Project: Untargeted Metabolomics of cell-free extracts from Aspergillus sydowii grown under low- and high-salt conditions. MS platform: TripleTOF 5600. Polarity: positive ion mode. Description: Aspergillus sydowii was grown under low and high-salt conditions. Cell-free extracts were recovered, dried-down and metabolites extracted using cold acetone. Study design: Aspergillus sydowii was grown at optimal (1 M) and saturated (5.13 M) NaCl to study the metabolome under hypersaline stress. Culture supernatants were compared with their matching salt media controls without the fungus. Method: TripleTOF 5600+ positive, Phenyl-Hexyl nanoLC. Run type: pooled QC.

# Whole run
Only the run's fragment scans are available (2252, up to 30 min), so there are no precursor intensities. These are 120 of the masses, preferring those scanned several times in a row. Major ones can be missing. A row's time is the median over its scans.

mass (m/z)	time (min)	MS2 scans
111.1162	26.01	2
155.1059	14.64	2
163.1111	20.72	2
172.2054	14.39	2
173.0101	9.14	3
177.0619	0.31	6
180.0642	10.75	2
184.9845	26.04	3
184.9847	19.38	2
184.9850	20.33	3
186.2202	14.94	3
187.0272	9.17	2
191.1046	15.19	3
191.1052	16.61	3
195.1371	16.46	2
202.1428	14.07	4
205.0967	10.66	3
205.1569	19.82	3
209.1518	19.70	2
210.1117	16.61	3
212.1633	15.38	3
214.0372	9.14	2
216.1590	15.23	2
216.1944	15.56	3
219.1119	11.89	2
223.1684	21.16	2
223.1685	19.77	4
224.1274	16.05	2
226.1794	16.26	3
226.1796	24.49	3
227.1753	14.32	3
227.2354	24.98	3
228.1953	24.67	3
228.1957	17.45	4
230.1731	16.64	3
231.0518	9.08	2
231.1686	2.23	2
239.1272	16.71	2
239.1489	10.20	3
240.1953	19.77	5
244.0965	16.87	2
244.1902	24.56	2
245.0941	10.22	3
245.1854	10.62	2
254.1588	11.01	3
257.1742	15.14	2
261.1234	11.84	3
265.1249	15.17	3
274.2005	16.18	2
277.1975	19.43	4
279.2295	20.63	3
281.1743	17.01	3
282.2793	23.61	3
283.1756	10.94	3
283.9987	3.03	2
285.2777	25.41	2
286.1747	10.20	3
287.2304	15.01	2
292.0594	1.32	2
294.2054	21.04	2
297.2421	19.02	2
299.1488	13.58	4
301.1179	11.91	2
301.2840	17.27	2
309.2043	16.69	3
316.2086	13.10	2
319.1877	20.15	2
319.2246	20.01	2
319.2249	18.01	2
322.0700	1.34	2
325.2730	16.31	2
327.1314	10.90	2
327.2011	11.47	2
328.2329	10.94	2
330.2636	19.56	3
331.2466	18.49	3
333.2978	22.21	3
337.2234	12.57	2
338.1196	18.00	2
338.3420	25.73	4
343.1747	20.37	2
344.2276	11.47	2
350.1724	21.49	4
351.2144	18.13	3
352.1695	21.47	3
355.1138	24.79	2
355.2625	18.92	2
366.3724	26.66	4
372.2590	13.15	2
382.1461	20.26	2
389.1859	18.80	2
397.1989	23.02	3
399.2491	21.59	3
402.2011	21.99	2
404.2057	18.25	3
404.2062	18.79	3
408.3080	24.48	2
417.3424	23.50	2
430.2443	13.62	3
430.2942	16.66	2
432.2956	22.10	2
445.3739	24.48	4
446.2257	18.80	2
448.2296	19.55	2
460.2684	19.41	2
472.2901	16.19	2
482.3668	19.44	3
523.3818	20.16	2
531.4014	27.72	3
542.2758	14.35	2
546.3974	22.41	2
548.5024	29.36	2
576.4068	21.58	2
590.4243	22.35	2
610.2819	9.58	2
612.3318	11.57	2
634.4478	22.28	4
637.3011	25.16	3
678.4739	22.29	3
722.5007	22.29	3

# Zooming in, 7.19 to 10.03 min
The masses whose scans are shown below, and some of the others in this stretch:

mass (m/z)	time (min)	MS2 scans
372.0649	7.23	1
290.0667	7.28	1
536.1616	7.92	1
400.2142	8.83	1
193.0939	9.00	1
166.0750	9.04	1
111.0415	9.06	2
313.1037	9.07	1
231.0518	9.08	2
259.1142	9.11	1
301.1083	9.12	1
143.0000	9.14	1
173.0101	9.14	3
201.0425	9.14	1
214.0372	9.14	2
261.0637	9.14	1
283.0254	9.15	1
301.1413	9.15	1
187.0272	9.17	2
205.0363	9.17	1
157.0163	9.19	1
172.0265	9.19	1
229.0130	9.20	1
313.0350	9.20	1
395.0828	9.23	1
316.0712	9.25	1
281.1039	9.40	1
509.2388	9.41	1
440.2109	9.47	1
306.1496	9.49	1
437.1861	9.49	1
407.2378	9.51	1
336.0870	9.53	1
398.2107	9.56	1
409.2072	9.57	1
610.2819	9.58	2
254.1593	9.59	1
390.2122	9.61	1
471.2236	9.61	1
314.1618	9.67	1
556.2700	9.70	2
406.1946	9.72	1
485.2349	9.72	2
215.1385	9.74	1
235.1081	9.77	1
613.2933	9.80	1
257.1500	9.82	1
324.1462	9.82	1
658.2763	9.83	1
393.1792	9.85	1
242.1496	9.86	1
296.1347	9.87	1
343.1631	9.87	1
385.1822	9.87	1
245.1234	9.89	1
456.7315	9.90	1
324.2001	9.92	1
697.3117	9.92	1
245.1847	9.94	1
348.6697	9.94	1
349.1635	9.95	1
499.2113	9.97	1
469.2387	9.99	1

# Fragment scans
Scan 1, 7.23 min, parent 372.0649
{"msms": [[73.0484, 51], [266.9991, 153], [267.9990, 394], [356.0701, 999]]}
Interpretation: Candidate ion formulas, none certain: C15H19NO6PS+ 0.33.

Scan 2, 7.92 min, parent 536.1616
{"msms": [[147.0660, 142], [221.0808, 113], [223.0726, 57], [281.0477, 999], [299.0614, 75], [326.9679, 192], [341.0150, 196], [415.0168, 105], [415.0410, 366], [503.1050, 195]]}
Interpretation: Reads as siloxane background ion. (p = 0.95)

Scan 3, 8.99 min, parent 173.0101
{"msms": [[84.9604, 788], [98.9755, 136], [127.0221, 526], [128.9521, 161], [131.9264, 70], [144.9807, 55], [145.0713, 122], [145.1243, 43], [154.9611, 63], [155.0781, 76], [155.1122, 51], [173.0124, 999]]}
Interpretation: Reads as inorganic or metal-containing ion. (p = 0.80)

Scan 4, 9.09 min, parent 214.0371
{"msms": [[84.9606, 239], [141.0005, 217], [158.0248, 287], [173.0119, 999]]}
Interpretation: Candidate ion formulas, none certain: C8H9ClN3O2+ 0.88. The first would be C8H8ClN3O2 as [M+H]+.

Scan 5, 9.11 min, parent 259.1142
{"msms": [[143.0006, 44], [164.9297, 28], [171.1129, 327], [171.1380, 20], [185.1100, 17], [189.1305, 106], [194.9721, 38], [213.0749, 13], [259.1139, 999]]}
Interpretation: The ion is C10H20NaO6+. Another ion of the same compound would help confirm this.

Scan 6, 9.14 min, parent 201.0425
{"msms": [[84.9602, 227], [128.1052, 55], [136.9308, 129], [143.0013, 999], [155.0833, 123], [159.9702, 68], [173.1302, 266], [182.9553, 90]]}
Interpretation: Reads as metal adduct ion. (p = 0.54)

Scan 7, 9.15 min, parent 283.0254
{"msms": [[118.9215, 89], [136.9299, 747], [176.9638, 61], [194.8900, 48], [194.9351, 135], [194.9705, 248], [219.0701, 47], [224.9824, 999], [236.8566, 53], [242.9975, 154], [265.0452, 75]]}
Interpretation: Reads as inorganic or metal-containing ion. (p = 0.80)

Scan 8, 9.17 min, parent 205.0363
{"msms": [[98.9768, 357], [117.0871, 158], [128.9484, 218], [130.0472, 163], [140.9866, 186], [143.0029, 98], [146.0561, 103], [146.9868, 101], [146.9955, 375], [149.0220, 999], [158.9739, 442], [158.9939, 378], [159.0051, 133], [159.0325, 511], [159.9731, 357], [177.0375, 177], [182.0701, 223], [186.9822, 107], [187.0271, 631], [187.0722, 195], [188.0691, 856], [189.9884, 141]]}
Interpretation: Precursor loses H2O to 187.0271, CH2O2 to 159.0325, C2H6O to 158.9939.

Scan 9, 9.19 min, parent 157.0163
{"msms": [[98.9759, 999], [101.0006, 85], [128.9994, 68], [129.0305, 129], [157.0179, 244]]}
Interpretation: Candidate ion formulas, none certain: C3H9O5S+ 0.15.

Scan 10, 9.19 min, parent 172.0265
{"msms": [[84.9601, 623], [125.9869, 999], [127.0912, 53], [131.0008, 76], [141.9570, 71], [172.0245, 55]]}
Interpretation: Reads as inorganic or metal-containing ion. (p = 0.80)

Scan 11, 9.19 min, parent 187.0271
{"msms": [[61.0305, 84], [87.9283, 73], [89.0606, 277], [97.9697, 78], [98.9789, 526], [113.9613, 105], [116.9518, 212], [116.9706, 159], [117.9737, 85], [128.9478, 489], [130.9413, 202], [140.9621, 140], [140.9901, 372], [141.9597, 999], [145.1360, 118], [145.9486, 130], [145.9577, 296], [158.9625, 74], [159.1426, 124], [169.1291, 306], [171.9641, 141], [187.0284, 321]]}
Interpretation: Reads as inorganic or metal-containing ion. A better scan would help confirm this. (p = 0.78)

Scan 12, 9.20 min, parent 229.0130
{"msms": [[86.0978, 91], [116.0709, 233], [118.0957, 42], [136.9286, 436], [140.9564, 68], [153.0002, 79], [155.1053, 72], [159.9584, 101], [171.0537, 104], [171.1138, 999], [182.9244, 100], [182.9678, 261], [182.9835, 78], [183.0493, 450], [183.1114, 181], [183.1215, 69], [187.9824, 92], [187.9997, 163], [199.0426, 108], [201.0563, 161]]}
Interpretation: Unassigned.

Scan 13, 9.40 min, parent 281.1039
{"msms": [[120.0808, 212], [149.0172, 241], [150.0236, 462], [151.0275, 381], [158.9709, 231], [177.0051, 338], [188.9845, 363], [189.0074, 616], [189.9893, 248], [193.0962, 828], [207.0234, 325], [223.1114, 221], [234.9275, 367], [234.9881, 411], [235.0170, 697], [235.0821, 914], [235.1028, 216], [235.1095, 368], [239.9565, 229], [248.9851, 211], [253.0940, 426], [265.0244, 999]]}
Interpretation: Low-mass fragments fit 120.0808 C8H10N+. Possible markers: 120.0808 (phenylalanine immonium).

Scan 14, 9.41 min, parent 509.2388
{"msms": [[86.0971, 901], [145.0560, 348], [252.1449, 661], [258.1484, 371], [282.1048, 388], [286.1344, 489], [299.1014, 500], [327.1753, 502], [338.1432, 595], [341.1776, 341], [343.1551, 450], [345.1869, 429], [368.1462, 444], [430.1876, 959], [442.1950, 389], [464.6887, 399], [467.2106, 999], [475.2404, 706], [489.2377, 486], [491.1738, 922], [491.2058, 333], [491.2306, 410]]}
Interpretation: Precursor loses H2O to 491.2306. Low-mass fragments fit 86.0971 C5H12N+. Possible markers: 86.0971 (leucine or isoleucine immonium).

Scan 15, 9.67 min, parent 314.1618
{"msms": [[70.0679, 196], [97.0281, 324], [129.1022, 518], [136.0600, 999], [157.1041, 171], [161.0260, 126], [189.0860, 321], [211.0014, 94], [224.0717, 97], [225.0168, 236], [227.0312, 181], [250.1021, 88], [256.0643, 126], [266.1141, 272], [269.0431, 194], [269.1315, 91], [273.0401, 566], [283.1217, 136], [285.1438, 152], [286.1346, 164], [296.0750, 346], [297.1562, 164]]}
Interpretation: Precursor loses CH5N to 283.1217.

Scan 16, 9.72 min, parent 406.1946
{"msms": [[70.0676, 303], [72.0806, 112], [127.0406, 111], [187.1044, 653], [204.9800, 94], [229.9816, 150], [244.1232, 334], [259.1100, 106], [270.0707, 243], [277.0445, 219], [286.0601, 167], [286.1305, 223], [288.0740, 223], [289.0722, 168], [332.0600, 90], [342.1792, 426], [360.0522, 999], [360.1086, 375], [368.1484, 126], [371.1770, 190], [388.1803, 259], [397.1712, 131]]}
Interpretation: Precursor loses CH2O2 + H2O to 342.1792. Low-mass fragments fit 72.0806 C4H10N+.

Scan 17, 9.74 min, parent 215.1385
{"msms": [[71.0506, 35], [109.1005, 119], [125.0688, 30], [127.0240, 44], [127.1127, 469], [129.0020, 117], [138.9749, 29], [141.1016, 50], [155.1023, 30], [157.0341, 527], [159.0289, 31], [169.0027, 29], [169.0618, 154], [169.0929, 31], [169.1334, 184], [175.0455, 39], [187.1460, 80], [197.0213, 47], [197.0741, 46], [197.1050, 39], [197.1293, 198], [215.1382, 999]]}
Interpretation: Likely formula C10H18N2O3 ([M+H]+, ion C10H19N2O3+). (p = 0.93).
Assigned peaks:
  m/z 109.1005 C8H13+ loss of C2H6N2O3
  m/z 127.1127 C8H15O+ loss of C2H4N2O2
  m/z 141.1016 C7H13N2O+ loss of C3H6O2
  m/z 169.1334 C9H17N2O+ loss of CH2O2
  m/z 197.1293 C10H17N2O2+ loss of H2O
  m/z 215.1382 C10H19N2O3+ (precursor)

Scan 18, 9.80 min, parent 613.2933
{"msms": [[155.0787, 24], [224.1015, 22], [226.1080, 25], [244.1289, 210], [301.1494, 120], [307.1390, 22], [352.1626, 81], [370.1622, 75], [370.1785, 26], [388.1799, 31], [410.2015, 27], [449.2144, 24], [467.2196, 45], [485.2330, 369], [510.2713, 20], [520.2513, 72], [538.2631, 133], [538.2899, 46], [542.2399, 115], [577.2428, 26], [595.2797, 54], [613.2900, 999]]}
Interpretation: Likely formula C25H40N8O10 ([M+H]+, ion C25H41N8O10+). (p = 0.88).
Assigned peaks:
  m/z 467.2196 C15H31N8O9+ loss of C10H10O
  m/z 510.2713 C22H36N7O7+ loss of C3H5NO3
  m/z 520.2513 C23H34N7O7+ loss of C2H7NO3
  m/z 538.2631 C23H36N7O8+ loss of C2H5NO2
  m/z 542.2399 C25H32N7O7+
  m/z 595.2797 C25H39N8O9+ loss of H2O
  m/z 613.2900 C25H41N8O10+ (precursor)

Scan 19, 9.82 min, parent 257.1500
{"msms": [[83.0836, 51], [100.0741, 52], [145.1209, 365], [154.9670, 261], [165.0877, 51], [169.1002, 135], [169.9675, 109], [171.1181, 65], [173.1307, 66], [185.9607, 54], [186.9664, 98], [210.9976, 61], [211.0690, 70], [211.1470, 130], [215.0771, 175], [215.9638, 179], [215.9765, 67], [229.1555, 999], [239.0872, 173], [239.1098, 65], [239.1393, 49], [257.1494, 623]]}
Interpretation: Likely formula C12H20N2O4 ([M+H]+, ion C12H21N2O4+). A better scan would help confirm this. (p = 0.73).
Assigned peaks:
  m/z 145.1209 C8H17O2+ loss of C4H4N2O2
  m/z 165.0877 C5H13N2O4+ loss of C7H8
  m/z 229.1555 C11H21N2O3+ loss of CO
  m/z 239.1393 C12H19N2O3+ loss of H2O
  m/z 257.1494 C12H21N2O4+ (precursor)

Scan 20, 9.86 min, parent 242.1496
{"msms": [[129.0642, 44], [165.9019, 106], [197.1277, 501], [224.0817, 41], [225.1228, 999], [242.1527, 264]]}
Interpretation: Precursor loses NH3 to 225.1228, CH3NO to 197.1277. Candidate ion formulas, none certain: C11H20N3O3+ 0.95. The first would be C11H19N3O3 as [M+H]+. Assuming C11H20N3O3+: assigned product ions: 225.1228 C11H17N2O3+, 197.1277 C10H17N2O2+.

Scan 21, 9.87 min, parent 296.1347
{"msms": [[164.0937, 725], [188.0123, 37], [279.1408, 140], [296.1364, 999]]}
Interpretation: Likely formula C12H17N5O4 ([M+H]+, ion C12H18N5O4+). (p = 0.76).
Assigned peaks:
  m/z 164.0937 C7H10N5+ loss of C5H8O4
  m/z 296.1364 C12H18N5O4+ (precursor)
Ranked candidates for C12H17N5O4 [M+H]+:
  N6,N6-Dimethyladenosine, CN(C)c1ncnc2c1ncn2C1OC(CO)C(O)C1O, p=0.15
  n6-ethyladenosine, CCNc1ncnc2c1ncn2C1OC(CO)C(O)C1O, p=0.04
  not listed, p=0.81

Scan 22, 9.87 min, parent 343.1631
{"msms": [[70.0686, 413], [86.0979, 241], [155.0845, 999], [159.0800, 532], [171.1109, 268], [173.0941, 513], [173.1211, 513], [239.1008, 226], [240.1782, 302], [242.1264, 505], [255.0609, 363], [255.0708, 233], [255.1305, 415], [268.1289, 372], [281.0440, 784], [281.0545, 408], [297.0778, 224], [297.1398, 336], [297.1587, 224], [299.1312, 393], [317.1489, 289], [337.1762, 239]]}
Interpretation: Precursor loses CH2O2 to 297.1587.

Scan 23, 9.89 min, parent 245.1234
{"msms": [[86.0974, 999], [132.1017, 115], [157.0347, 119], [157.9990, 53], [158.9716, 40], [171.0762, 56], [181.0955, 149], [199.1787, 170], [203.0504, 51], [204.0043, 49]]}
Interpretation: Low-mass fragments fit 86.0974 C5H12N+. Possible markers: 86.0974 (leucine or isoleucine immonium). Candidate ion formulas, none certain: C9H17N4O4+ 0.09.

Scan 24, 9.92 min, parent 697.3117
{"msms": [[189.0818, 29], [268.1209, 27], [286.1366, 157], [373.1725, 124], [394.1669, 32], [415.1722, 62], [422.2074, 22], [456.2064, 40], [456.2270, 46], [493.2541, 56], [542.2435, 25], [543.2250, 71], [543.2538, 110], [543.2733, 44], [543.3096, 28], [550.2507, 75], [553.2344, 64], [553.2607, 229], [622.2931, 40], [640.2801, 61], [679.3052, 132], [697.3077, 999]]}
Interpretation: Precursor loses H2O to 679.3052. Candidate ion formulas, none certain: C38H50O10P+ 0.14.

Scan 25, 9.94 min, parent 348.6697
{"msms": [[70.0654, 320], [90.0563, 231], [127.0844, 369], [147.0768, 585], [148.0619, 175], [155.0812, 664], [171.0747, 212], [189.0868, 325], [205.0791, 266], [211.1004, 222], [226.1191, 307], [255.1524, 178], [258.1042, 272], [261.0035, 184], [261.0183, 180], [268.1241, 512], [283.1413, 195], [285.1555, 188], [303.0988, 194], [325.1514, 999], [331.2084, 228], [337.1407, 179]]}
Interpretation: Low-mass fragments fit 90.0563 C3H8NO2+, 70.0654 C4H8N+. Possible markers: 70.0654 (proline immonium).

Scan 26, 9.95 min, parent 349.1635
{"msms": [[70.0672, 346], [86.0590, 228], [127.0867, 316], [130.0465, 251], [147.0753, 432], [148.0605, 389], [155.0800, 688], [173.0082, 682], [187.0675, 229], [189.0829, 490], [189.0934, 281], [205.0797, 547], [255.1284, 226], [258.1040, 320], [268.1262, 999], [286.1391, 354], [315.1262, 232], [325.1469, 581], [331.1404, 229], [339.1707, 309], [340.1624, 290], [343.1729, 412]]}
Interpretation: Low-mass fragments fit 147.0753 C5H11N2O3+, 86.0590 C4H8NO+.

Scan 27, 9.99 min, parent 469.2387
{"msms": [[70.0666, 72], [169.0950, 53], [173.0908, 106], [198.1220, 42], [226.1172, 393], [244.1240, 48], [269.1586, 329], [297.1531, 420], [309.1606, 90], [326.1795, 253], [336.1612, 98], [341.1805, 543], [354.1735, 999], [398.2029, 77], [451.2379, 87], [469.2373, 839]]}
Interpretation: Likely formula C20H32N6O7 ([M+H]+, ion C20H33N6O7+). (p = 0.94).
Assigned peaks:
  m/z 244.1240 C5H18N5O6+
  m/z 398.2029 C17H28N5O6+ loss of C3H5NO
  m/z 469.2373 C20H33N6O7+ (precursor)
Ranked candidates for C20H32N6O7 [M+H]+:
  CC(N)C(=O)NCC(=O)N1CCCC1C(=O)NC(C)C(=O)NCC(=O)N1CCCC1C(=O)O (in silico), p=0.21
  not listed, p=0.79

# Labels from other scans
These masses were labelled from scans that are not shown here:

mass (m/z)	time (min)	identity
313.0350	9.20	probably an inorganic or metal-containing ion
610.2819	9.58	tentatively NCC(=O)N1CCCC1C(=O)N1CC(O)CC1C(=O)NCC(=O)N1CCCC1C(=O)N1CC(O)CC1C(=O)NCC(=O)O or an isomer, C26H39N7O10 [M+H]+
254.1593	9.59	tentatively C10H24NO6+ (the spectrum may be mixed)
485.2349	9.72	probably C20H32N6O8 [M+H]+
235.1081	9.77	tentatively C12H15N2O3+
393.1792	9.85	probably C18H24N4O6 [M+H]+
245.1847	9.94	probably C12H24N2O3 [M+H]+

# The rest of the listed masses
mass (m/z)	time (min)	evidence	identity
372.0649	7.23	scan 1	unassigned
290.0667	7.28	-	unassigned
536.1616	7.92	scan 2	probably a siloxane background ion
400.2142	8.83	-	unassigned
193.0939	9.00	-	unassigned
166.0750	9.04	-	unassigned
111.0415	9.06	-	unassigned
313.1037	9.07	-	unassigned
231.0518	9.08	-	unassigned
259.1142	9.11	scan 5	probably C10H20NaO6+
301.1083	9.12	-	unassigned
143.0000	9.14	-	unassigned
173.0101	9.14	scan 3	probably an inorganic or metal-containing ion
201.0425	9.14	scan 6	probably a metal adduct ion
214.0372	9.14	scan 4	unassigned
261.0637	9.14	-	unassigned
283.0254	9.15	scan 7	probably an inorganic or metal-containing ion
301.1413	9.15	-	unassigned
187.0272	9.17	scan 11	probably an inorganic or metal-containing ion
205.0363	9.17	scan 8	unassigned
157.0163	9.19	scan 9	unassigned
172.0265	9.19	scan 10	probably an inorganic or metal-containing ion
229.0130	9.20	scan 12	unassigned
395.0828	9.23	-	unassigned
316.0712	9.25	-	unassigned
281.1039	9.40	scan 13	unassigned
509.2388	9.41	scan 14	unassigned
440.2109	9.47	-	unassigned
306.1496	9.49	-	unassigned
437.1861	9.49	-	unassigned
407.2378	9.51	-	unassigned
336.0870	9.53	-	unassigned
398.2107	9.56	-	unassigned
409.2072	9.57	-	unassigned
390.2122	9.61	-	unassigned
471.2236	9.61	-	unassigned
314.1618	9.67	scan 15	unassigned
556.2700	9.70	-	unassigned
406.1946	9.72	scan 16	unassigned
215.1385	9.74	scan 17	probably C10H18N2O3 [M+H]+
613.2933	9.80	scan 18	probably C25H40N8O10 [M+H]+
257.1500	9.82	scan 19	probably C12H20N2O4 [M+H]+
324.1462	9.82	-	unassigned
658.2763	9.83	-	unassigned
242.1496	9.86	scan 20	unassigned
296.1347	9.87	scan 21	probably C12H17N5O4 [M+H]+
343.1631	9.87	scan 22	unassigned
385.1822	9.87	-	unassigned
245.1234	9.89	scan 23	unassigned
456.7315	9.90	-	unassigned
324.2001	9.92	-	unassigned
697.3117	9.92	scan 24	unassigned
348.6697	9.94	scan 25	unassigned
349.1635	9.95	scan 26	unassigned
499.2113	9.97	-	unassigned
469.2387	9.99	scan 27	probably C20H32N6O7 [M+H]+